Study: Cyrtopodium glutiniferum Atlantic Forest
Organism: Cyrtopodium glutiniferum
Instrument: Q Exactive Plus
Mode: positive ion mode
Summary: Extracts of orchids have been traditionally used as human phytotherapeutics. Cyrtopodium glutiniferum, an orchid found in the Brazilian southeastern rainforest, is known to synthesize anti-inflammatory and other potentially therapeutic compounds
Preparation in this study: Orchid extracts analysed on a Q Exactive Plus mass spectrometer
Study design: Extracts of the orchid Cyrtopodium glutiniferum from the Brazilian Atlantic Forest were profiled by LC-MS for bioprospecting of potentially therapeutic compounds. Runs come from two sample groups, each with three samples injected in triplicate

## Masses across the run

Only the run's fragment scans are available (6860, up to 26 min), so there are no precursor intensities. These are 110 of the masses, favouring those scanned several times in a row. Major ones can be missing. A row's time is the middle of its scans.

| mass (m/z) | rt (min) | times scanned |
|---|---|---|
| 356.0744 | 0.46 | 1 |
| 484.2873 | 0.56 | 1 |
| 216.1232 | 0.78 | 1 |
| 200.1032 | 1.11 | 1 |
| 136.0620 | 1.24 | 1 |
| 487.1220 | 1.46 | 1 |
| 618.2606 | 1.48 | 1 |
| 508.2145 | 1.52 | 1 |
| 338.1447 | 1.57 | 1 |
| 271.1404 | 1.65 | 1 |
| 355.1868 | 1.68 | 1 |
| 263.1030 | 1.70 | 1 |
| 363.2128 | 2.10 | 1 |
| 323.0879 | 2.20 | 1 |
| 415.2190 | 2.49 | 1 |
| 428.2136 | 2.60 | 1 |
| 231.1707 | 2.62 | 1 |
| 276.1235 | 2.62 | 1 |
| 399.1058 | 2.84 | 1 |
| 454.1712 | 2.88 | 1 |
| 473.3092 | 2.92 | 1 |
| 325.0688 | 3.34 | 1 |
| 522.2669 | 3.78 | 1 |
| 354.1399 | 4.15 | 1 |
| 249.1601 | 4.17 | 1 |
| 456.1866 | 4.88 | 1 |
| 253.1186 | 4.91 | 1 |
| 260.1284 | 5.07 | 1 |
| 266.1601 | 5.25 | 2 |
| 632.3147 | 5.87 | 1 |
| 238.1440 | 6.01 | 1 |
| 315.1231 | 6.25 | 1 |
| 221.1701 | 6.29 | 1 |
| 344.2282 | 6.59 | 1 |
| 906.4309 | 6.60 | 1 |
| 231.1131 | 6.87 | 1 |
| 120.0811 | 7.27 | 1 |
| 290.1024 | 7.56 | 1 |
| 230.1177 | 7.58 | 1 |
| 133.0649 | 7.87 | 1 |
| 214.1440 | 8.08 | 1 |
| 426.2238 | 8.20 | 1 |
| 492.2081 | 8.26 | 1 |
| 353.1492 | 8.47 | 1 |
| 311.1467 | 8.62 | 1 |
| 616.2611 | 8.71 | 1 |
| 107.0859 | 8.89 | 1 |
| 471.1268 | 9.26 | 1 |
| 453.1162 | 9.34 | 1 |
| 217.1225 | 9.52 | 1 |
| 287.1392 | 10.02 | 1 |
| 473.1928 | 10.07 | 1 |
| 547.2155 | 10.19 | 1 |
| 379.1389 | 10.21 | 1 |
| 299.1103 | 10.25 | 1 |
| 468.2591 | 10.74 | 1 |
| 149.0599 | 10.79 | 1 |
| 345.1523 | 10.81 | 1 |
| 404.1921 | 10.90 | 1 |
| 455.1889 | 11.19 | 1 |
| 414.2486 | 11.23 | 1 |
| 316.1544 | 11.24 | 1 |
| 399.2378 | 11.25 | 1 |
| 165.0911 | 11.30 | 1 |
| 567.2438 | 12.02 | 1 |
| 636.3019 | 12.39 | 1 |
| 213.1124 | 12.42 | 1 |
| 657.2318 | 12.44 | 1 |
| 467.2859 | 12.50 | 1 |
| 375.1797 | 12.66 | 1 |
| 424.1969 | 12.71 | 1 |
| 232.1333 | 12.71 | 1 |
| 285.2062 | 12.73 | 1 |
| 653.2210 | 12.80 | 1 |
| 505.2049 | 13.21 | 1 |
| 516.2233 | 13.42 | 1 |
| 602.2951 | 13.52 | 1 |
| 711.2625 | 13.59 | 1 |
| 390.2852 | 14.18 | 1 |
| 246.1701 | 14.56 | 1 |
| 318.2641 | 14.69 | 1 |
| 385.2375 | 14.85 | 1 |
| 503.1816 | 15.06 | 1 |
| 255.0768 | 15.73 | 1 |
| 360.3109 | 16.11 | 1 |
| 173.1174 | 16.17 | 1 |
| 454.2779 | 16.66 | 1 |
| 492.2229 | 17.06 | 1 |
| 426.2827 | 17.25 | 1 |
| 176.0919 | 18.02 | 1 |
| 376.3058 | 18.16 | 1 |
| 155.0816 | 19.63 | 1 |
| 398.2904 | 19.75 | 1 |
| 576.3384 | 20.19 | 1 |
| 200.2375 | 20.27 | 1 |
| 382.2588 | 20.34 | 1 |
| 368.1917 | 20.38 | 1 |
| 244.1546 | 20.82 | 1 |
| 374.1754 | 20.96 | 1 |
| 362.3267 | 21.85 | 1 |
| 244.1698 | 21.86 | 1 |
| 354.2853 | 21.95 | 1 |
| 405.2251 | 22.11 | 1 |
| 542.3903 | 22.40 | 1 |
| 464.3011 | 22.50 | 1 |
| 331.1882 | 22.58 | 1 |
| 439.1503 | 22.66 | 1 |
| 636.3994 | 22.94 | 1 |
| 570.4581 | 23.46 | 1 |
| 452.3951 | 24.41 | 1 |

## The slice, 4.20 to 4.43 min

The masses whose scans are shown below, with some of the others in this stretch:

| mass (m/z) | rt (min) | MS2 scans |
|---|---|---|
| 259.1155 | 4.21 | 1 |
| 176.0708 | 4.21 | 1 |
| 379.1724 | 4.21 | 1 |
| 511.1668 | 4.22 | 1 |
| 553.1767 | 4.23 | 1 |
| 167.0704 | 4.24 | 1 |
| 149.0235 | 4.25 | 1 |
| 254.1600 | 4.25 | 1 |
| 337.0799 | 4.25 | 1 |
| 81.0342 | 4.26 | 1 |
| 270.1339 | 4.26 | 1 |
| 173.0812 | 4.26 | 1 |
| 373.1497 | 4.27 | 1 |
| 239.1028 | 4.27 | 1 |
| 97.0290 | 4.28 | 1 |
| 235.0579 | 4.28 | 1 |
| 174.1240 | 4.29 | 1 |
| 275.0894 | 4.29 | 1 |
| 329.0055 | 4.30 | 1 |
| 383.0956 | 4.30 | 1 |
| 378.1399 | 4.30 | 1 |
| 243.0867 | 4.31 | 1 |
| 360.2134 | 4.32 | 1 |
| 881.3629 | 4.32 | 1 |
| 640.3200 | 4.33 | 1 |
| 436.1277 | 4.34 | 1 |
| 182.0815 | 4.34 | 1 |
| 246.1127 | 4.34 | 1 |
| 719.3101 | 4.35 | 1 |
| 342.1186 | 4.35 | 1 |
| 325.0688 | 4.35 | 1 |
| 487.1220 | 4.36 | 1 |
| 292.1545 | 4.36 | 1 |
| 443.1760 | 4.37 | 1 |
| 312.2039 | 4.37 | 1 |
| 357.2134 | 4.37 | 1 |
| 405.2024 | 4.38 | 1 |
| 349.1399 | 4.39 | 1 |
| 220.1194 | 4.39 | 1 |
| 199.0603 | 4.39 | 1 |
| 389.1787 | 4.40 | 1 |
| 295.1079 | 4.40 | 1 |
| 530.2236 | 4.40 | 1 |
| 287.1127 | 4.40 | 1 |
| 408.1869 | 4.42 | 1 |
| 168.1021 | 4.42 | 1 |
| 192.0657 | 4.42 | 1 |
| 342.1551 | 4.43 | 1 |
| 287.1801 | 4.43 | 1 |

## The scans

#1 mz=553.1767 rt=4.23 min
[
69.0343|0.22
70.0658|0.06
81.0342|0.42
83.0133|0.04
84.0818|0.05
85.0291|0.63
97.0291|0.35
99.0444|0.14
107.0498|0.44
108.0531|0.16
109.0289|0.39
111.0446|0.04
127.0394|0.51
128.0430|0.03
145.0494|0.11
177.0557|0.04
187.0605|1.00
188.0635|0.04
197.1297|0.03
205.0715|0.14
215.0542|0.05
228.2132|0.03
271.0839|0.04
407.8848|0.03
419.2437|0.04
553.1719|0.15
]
Ion formula C22H33O16+; adduct and structure open.
Fragment ions: 69.0343 C4H5O+; 81.0342 C5H5O+; 83.0133 C4H3O2+; 85.0291 C4H5O2+; 97.0291 C5H5O2+; 99.0444 C5H7O2+; 107.0498 C7H7O+; 109.0289 C6H5O2+; 111.0446 C6H7O2+; 127.0394 C6H7O3+; 145.0494 C6H9O4+; 187.0605 C8H11O5+; 205.0715 C8H13O6+

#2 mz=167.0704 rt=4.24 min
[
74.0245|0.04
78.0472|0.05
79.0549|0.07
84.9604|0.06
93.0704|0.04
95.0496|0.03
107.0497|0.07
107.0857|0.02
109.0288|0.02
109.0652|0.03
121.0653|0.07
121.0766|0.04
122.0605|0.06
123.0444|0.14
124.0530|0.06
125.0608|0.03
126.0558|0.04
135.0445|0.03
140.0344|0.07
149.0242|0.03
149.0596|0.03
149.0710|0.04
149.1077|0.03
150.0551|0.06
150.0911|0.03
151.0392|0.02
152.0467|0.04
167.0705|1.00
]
Ion formula C9H11O3+; adduct and structure open. Possibly formed in the source.
Fragment ions: 78.0472 C6H6+•; 79.0549 C6H7+ (C3H4O3 lost); 93.0704 C7H9+ (C2H2O3 lost); 95.0496 C6H7O+ (C3H4O2 lost); 107.0497 C7H7O+ (C2H4O2 lost); 109.0288 C6H5O2+ (C3H6O lost); 109.0652 C7H9O+ (C2H2O2 lost); 121.0653 C8H9O+ (CH2O2 lost); 123.0444 C7H7O2+ (C2H4O lost); 124.0530 C7H8O2+•; 125.0608 C7H9O2+ (C2H2O lost); 135.0445 C8H7O2+ (CH4O lost); 149.0596 C9H9O2+ (H2O lost); 151.0392 C8H7O3+ (CH4 lost); 152.0467 C8H8O3+•; 167.0705 C9H11O3+ precursor

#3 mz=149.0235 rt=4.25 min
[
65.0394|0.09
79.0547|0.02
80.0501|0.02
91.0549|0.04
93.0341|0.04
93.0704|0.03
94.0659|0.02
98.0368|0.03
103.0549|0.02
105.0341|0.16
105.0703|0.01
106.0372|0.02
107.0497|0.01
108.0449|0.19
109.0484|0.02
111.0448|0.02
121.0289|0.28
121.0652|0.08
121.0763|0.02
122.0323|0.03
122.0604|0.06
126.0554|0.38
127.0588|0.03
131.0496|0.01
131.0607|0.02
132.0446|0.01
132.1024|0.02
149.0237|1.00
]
Ion formula C8H5O3+; adduct and structure open. This scan alone may not settle the call.

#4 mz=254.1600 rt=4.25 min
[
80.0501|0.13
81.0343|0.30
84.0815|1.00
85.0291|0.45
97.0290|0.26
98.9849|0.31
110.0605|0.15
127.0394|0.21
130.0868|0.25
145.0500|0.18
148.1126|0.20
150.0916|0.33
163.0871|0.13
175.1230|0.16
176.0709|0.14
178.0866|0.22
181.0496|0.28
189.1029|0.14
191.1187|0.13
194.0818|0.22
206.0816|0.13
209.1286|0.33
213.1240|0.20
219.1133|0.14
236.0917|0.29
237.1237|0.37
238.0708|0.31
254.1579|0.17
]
Low-mass fragments fit 84.0815 C5H10N+, 81.0343 C5H5O+. Often a marker: 84.0815 (lysine or pipecolate immonium); isomers are possible. Formula: undetermined. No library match.

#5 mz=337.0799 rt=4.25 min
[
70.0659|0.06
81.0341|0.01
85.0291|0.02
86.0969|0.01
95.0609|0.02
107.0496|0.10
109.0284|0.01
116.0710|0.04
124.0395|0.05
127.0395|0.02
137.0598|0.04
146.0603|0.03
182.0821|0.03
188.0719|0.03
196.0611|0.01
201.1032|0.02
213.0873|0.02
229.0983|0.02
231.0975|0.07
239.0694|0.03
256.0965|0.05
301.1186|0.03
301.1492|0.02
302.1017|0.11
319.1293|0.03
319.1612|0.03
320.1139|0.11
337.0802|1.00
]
Tentative composition C13H18KN2O6+. Another ion of the same compound would help confirm this.
Fragment ions: 70.0659 C4H8N+; 81.0341 C5H5O+; 85.0291 C4H5O2+; 86.0969 C5H12N+; 95.0609 C5H7N2+; 107.0496 C7H7O+; 109.0284 C6H5O2+; 116.0710 C5H10NO2+; 124.0395 C6H6NO2+; 127.0395 C6H7O3+; 137.0598 C8H9O2+; 146.0603 C9H8NO+; 182.0821 C9H12NO3+; 188.0719 C11H10NO2+; 196.0611 C9H10NO4+; 201.1032 C12H13N2O+; 213.0873 C9H13N2O4+; 229.0983 C13H13N2O2+; 239.0694 C10H16KO4+ (C3H2N2O2 lost); 337.0802 C13H18KN2O6+ precursor

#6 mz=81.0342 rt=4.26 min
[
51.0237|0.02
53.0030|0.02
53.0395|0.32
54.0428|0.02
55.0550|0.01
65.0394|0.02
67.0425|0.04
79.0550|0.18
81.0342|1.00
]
Losses from the precursor: CO to 53.0395. Formula: undetermined. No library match.

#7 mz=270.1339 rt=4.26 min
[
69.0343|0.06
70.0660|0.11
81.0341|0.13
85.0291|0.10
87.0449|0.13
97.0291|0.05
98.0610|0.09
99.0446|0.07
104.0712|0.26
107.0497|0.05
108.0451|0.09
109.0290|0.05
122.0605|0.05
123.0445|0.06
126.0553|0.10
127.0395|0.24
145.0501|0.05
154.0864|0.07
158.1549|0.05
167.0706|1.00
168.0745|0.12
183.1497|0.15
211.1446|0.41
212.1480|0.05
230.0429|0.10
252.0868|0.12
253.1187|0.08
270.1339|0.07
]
Ion C13H20NO5+, likely [M+H]+ of C13H19NO5; structure open.
Fragment ions: 69.0343 C4H5O+; 70.0660 C4H8N+; 81.0341 C5H5O+; 85.0291 C4H5O2+; 87.0449 C4H7O2+; 97.0291 C5H5O2+; 98.0610 C5H8NO+; 99.0446 C5H7O2+; 104.0712 C4H10NO2+; 107.0497 C7H7O+; 108.0451 C6H6NO+; 109.0290 C6H5O2+; 122.0605 C7H8NO+; 123.0445 C7H7O2+; 126.0553 C6H8NO2+; 127.0395 C6H7O3+; 145.0501 C6H9O4+; 154.0864 C8H12NO2+; 167.0706 C9H11O3+; 270.1339 C13H20NO5+ precursor

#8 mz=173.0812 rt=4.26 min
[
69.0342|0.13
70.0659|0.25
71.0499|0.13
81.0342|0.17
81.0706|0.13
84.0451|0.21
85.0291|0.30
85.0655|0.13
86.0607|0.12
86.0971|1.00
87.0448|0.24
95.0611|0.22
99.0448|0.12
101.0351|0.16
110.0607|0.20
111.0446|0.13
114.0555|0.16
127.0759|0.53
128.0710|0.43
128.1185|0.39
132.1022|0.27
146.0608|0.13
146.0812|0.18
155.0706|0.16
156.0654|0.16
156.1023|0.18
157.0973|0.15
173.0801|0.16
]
Losses from the precursor: H2O to 155.0706, CH2O2 to 127.0759. Low-mass fragments fit 155.0706 C8H11O3+, 128.0710 C6H10NO2+, 127.0759 C7H11O2+, 114.0555 C5H8NO2+, 111.0446 C6H7O2+, 110.0607 C6H8NO+, 101.0351 C3H5N2O2+, 99.0448 C5H7O2+, 95.0611 C5H7N2+, 87.0448 C4H7O2+, 85.0655 C5H9O+, 85.0291 C4H5O2+, 81.0706 C6H9+, 81.0342 C5H5O+, 71.0499 C4H7O+, 69.0342 C4H5O+. Formula: undetermined. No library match.

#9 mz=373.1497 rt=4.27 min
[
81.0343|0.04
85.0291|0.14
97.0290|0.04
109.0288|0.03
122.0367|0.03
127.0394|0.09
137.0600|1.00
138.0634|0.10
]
Ion C17H25O9+, likely [M+H]+ of C17H24O9; structure open.
Fragment ions: 85.0291 C4H5O2+; 97.0290 C5H5O2+; 127.0394 C6H7O3+; 137.0600 C8H9O2+

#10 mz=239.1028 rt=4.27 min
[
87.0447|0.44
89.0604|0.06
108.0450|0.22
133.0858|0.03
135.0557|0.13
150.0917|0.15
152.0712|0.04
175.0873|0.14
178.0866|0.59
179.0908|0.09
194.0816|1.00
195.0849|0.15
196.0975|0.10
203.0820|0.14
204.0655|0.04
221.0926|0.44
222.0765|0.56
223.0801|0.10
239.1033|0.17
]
Ion formula C11H15N2O4+; adduct and structure open.
Fragment ions: 87.0447 C4H7O2+; 89.0604 C4H9O2+; 108.0450 C6H6NO+; 135.0557 C7H7N2O+; 150.0917 C9H12NO+ (C2H3NO3 lost); 175.0873 C10H11N2O+ (CH2O2 + H2O lost); 178.0866 C10H12NO2+ (CH3NO2 lost); 194.0816 C10H12NO3+ (CH3NO lost); 196.0975 C10H14NO3+ (HNCO lost); 203.0820 C11H11N2O2+ (2 H2O lost); 221.0926 C11H13N2O3+ (H2O lost); 222.0765 C11H12NO4+ (NH3 lost); 239.1033 C11H15N2O4+ precursor

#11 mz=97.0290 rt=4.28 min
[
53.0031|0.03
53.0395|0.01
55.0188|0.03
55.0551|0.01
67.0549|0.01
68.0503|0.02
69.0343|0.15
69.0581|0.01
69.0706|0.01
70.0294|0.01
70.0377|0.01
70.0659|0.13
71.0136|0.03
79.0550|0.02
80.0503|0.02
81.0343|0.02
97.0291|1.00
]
Losses from the precursor: CO to 69.0343, C2H2O to 55.0188. Low-mass fragments fit 81.0343 C5H5O+. Formula: undetermined. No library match.

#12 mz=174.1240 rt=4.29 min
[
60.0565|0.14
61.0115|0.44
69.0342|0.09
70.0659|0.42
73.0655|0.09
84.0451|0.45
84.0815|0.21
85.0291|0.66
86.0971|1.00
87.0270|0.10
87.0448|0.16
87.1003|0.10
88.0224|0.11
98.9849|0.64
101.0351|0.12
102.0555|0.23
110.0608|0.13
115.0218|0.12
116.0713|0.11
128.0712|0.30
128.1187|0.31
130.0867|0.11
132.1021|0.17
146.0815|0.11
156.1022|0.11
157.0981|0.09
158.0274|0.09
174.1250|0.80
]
Ion C7H16N3O2+, likely [M+H]+ of C7H15N3O2; structure open.
Ranked candidates for C7H15N3O2 [M+H]+: N-amidino-leucine, CC(C)CC(NC(=N)N)C(=O)O 26%; N-amidino-isoleucine, CCC(C)C(NC(=N)N)C(=O)O 9%; none of these 65%
Fragment ions: 69.0342 C4H5O+; 70.0659 C4H8N+; 73.0655 C4H9O+; 84.0451 C4H6NO+ (C3H10N2O lost); 84.0815 C5H10N+ (C2H6N2O2 lost); 85.0291 C4H5O2+ (C3H11N3 lost); 86.0971 C5H12N+ (C2H4N2O2 lost); 87.0448 C4H7O2+ (C3H9N3 lost); 101.0351 C3H5N2O2+ (C4H11N lost); 102.0555 C4H8NO2+ (C3H8N2 lost); 110.0608 C6H8NO+; 116.0713 C5H10NO2+ (C2H6N2 lost); 128.0712 C6H10NO2+ (CH6N2 lost); 128.1187 C6H14N3+ (CH2O2 lost); 130.0867 C6H12NO2+ (CH4N2 lost); 132.1021 C6H14NO2+ (CH2N2 lost); 157.0981 C7H13N2O2+ (NH3 lost); 174.1250 C7H16N3O2+ precursor

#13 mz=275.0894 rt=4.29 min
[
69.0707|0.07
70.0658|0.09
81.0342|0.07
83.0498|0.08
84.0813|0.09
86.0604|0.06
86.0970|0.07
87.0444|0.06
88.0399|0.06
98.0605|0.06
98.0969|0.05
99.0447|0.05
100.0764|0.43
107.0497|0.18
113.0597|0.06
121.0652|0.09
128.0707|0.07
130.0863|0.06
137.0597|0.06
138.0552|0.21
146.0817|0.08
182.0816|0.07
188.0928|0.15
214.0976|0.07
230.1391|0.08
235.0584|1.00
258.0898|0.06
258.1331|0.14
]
Ion formula C13H16NaO5+; adduct and structure open. Another ion of the same compound would help confirm this.
Fragment ions: 69.0707 C5H9+; 81.0342 C5H5O+; 83.0498 C5H7O+; 87.0444 C4H7O2+; 99.0447 C5H7O2+; 107.0497 C7H7O+; 113.0597 C6H9O2+; 121.0652 C8H9O+; 137.0597 C8H9O2+; 235.0584 C10H12NaO5+ (C3H4 lost)

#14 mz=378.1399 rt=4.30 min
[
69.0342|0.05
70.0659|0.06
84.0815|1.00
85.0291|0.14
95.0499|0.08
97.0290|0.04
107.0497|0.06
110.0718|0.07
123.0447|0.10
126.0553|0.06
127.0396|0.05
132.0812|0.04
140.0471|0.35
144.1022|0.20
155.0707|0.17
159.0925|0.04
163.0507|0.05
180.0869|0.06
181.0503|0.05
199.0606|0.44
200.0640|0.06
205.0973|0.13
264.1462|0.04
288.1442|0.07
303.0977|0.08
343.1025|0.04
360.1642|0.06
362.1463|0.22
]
Ion formula C15H24NO10+; adduct and structure open. Class: Tannins.
Fragment ions: 69.0342 C4H5O+; 85.0291 C4H5O2+; 95.0499 C6H7O+; 97.0290 C5H5O2+; 107.0497 C7H7O+; 123.0447 C7H7O2+; 127.0396 C6H7O3+; 140.0471 C7H8O3+•; 155.0707 C8H11O3+; 180.0869 C6H14NO5+; 181.0503 C9H9O4+; 199.0606 C9H11O5+; 264.1462 C11H22NO6+

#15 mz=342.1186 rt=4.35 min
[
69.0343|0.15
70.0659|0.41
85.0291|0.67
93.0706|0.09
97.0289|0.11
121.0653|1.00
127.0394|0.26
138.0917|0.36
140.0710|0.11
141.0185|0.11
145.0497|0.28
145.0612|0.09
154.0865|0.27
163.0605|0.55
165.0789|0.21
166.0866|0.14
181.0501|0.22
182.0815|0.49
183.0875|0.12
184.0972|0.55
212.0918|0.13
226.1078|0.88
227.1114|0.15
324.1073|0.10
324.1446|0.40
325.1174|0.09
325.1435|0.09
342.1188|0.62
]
Ion C15H20NO8+, likely [M+H]+ of C15H19NO8; structure open.
Fragment ions: 69.0343 C4H5O+; 70.0659 C4H8N+; 85.0291 C4H5O2+; 93.0706 C7H9+; 97.0289 C5H5O2+; 121.0653 C8H9O+; 127.0394 C6H7O3+; 138.0917 C8H12NO+; 140.0710 C7H10NO2+; 141.0185 C6H5O4+; 145.0497 C6H9O4+; 154.0865 C8H12NO2+; 163.0605 C6H11O5+; 165.0789 C9H11NO2+•; 166.0866 C9H12NO2+; 181.0501 C9H9O4+; 182.0815 C9H12NO3+; 184.0972 C9H14NO3+; 212.0918 C10H14NO4+; 226.1078 C11H16NO4+; 342.1188 C15H20NO8+ precursor

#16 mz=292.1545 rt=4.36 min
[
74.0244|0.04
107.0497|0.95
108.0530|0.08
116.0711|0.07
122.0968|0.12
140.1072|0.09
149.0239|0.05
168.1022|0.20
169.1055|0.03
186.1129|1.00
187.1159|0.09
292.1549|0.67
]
Ion formula C16H22NO4+; adduct and structure open. Class: Carboxylic acids and derivatives.
Fragment ions: 74.0244 C2H4NO2+; 107.0497 C7H7O+; 116.0711 C5H10NO2+; 122.0968 C8H12N+; 140.1072 C8H14NO+; 149.0239 C8H5O3+; 168.1022 C9H14NO2+; 186.1129 C9H16NO3+; 292.1549 C16H22NO4+ precursor

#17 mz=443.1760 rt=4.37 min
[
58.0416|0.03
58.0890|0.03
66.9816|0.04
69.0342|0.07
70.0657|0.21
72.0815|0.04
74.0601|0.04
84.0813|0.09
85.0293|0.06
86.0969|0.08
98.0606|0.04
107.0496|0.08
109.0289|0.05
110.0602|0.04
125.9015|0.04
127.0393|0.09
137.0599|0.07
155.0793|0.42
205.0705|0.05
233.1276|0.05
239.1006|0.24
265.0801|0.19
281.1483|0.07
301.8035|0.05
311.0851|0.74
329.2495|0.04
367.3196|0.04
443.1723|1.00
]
Low-mass fragments fit 127.0393 C6H7O3+, 110.0602 C6H8NO+, 109.0289 C6H5O2+, 107.0496 C7H7O+, 98.0606 C5H8NO+, 86.0969 C5H12N+, 85.0293 C4H5O2+, 84.0813 C5H10N+, 74.0601 C3H8NO+, 72.0815 C4H10N+, 70.0657 C4H8N+, 69.0342 C4H5O+. Often a marker: 70.0657 (proline immonium); isomers are possible. Formula: undetermined. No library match.

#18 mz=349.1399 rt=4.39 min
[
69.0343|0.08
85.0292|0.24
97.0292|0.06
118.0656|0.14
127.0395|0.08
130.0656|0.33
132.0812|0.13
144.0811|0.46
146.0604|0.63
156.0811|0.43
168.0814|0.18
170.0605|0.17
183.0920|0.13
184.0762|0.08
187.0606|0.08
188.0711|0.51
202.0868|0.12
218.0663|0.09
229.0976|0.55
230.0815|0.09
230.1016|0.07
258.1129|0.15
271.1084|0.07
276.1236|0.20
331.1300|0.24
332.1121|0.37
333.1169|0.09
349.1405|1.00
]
Ion C17H21N2O6+, likely [M+H]+ of C17H20N2O6; structure open.
Fragment ions: 69.0343 C4H5O+; 85.0292 C4H5O2+; 97.0292 C5H5O2+; 118.0656 C8H8N+; 127.0395 C6H7O3+; 130.0656 C9H8N+; 132.0812 C9H10N+; 144.0811 C10H10N+; 146.0604 C9H8NO+; 156.0811 C11H10N+; 168.0814 C12H10N+; 170.0605 C11H8NO+; 183.0920 C12H11N2+; 184.0762 C12H10NO+; 187.0606 C8H11O5+; 188.0711 C11H10NO2+; 202.0868 C12H12NO2+; 218.0663 C8H12NO6+; 229.0976 C13H13N2O2+; 230.0815 C13H12NO3+; 258.1129 C15H16NO3+ (C2H5NO3 lost); 271.1084 C15H15N2O3+ (C2H6O3 lost); 276.1236 C15H18NO4+ (C2H3NO2 lost); 331.1300 C17H19N2O5+ (H2O lost); 349.1405 C17H21N2O6+ precursor

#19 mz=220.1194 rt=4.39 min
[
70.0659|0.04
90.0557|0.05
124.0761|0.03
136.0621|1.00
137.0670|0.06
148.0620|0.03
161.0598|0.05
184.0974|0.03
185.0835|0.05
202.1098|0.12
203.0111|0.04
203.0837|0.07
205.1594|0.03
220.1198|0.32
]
[M+H]+ of C10H13N5O: Zeatin, CC(=CCNc1nc[nH]c2ncnc1-2)CO, or an isomer much like it. Class: Imidazopyrimidines.
Ranked candidates for C10H13N5O [M+H]+: Zeatin, CC(=CCNc1nc[nH]c2ncnc1-2)CO 12%; none of these 88%
Fragment ions: 136.0621 C5H6N5+ (C5H8O lost); 185.0835 C10H9N4+ (H2O + NH3 lost); 202.1098 C10H12N5+ (H2O lost); 220.1198 C10H14N5O+ precursor

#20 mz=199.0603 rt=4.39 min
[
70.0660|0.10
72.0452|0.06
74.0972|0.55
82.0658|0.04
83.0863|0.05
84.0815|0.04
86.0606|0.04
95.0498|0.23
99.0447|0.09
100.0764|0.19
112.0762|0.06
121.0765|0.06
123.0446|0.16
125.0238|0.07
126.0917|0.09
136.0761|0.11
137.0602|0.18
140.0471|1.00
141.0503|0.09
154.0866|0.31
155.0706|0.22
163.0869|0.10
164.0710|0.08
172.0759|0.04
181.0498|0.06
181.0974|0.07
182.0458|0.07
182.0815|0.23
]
Ion C9H11O5+, likely [M+H]+ of C9H10O5; structure open. Class: Benzene and substituted derivatives.
Ranked candidates for C9H10O5 [M+H]+: Syringic acid, COc1cc(C(=O)O)cc(OC)c1O 14%; 3-Hydroxy-4,5-dimethoxybenzoic acid, COc1cc(C(=O)O)cc(O)c1OC 8%; none of these 78%
Fragment ions: 83.0863 C6H11+; 95.0498 C6H7O+; 99.0447 C5H7O2+; 123.0446 C7H7O2+ (C2H4O3 lost); 125.0238 C6H5O3+ (C3H6O2 lost); 137.0602 C8H9O2+ (CH2O3 lost); 140.0471 C7H8O3+•; 155.0706 C8H11O3+ (CO2 lost); 181.0498 C9H9O4+ (H2O lost)

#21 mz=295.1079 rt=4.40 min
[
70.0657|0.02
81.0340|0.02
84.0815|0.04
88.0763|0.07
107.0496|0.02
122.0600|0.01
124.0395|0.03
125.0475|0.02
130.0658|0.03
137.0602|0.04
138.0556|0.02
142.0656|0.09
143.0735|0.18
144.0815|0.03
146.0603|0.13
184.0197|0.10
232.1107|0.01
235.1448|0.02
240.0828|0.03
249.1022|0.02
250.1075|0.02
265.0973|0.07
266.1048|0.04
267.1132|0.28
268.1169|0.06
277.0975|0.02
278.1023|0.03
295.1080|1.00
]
Ion C17H15N2O3+, likely [M+H]+ of C17H14N2O3; structure open.
Fragment ions: 70.0657 C4H8N+; 81.0340 C5H5O+; 107.0496 C7H7O+; 122.0600 C7H8NO+; 124.0395 C6H6NO2+; 130.0658 C9H8N+; 137.0602 C8H9O2+; 138.0556 C7H8NO2+; 142.0656 C10H8N+; 143.0735 C10H9N+•; 144.0815 C10H10N+; 146.0603 C9H8NO+; 265.0973 C16H13N2O2+ (CH2O lost); 267.1132 C16H15N2O2+ (CO lost); 277.0975 C17H13N2O2+ (H2O lost); 295.1080 C17H15N2O3+ precursor

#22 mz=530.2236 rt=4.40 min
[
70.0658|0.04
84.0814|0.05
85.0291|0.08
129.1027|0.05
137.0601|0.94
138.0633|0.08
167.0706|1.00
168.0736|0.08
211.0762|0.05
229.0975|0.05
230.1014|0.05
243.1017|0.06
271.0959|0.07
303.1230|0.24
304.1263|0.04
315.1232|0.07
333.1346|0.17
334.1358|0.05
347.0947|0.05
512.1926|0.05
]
Ion C24H36NO12+, likely [M+NH4]+ of C24H32O12; structure open.
Fragment ions: 85.0291 C4H5O2+; 137.0601 C8H9O2+; 167.0706 C9H11O3+; 211.0762 C14H11O2+; 243.1017 C15H15O3+; 303.1230 C17H19O5+; 333.1346 C18H21O6+

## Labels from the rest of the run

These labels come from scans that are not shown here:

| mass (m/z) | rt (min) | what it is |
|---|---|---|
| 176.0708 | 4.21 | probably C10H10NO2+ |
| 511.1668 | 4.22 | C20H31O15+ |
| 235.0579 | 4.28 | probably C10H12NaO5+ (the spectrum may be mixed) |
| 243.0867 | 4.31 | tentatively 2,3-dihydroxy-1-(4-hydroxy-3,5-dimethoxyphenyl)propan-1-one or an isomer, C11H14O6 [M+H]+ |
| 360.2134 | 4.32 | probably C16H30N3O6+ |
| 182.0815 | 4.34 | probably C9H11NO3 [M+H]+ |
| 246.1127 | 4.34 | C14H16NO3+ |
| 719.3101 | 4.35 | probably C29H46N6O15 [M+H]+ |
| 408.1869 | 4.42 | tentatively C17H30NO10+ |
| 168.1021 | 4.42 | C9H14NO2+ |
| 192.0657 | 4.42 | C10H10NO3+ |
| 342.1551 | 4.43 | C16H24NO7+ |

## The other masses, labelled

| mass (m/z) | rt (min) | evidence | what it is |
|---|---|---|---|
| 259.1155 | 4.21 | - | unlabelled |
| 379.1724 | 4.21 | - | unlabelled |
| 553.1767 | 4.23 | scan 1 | C22H33O16+ |
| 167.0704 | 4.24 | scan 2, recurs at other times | C9H11O3+ (perhaps background, or a peak's tail) |
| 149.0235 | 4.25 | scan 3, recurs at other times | probably C8H5O3+ (perhaps background, or a peak's tail) |
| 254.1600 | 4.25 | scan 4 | unlabelled |
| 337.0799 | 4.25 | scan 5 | tentatively C13H18KN2O6+ |
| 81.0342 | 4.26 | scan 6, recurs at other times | unlabelled (perhaps background, or a peak's tail) |
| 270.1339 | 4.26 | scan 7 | probably C13H19NO5 [M+H]+ |
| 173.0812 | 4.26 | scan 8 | unlabelled |
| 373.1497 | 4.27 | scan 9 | probably C17H24O9 [M+H]+ |
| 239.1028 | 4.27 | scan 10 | C11H15N2O4+ |
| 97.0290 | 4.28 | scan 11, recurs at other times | unlabelled (perhaps background, or a peak's tail) |
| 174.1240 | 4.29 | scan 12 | probably C7H15N3O2 [M+H]+ |
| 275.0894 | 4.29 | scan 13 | probably C13H16NaO5+ |
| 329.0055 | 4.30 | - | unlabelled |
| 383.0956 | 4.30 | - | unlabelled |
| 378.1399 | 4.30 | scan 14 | C15H24NO10+ |
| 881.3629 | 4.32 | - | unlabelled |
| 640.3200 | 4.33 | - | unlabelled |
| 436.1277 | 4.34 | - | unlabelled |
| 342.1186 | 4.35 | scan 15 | probably C15H19NO8 [M+H]+ |
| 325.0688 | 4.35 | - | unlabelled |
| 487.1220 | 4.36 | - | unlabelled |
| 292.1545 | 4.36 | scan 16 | C16H22NO4+ |
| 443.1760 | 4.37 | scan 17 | unlabelled |
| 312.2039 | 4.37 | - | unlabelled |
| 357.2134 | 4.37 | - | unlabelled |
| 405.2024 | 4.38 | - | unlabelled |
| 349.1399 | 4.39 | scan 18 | probably C17H20N2O6 [M+H]+ |
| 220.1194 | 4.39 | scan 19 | Zeatin or an isomer, C10H13N5O [M+H]+ |
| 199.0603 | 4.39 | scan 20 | probably C9H10O5 [M+H]+ |
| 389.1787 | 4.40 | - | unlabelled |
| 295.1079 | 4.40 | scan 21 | probably C17H14N2O3 [M+H]+ |
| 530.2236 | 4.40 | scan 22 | probably C24H32O12 [M+NH4]+ |
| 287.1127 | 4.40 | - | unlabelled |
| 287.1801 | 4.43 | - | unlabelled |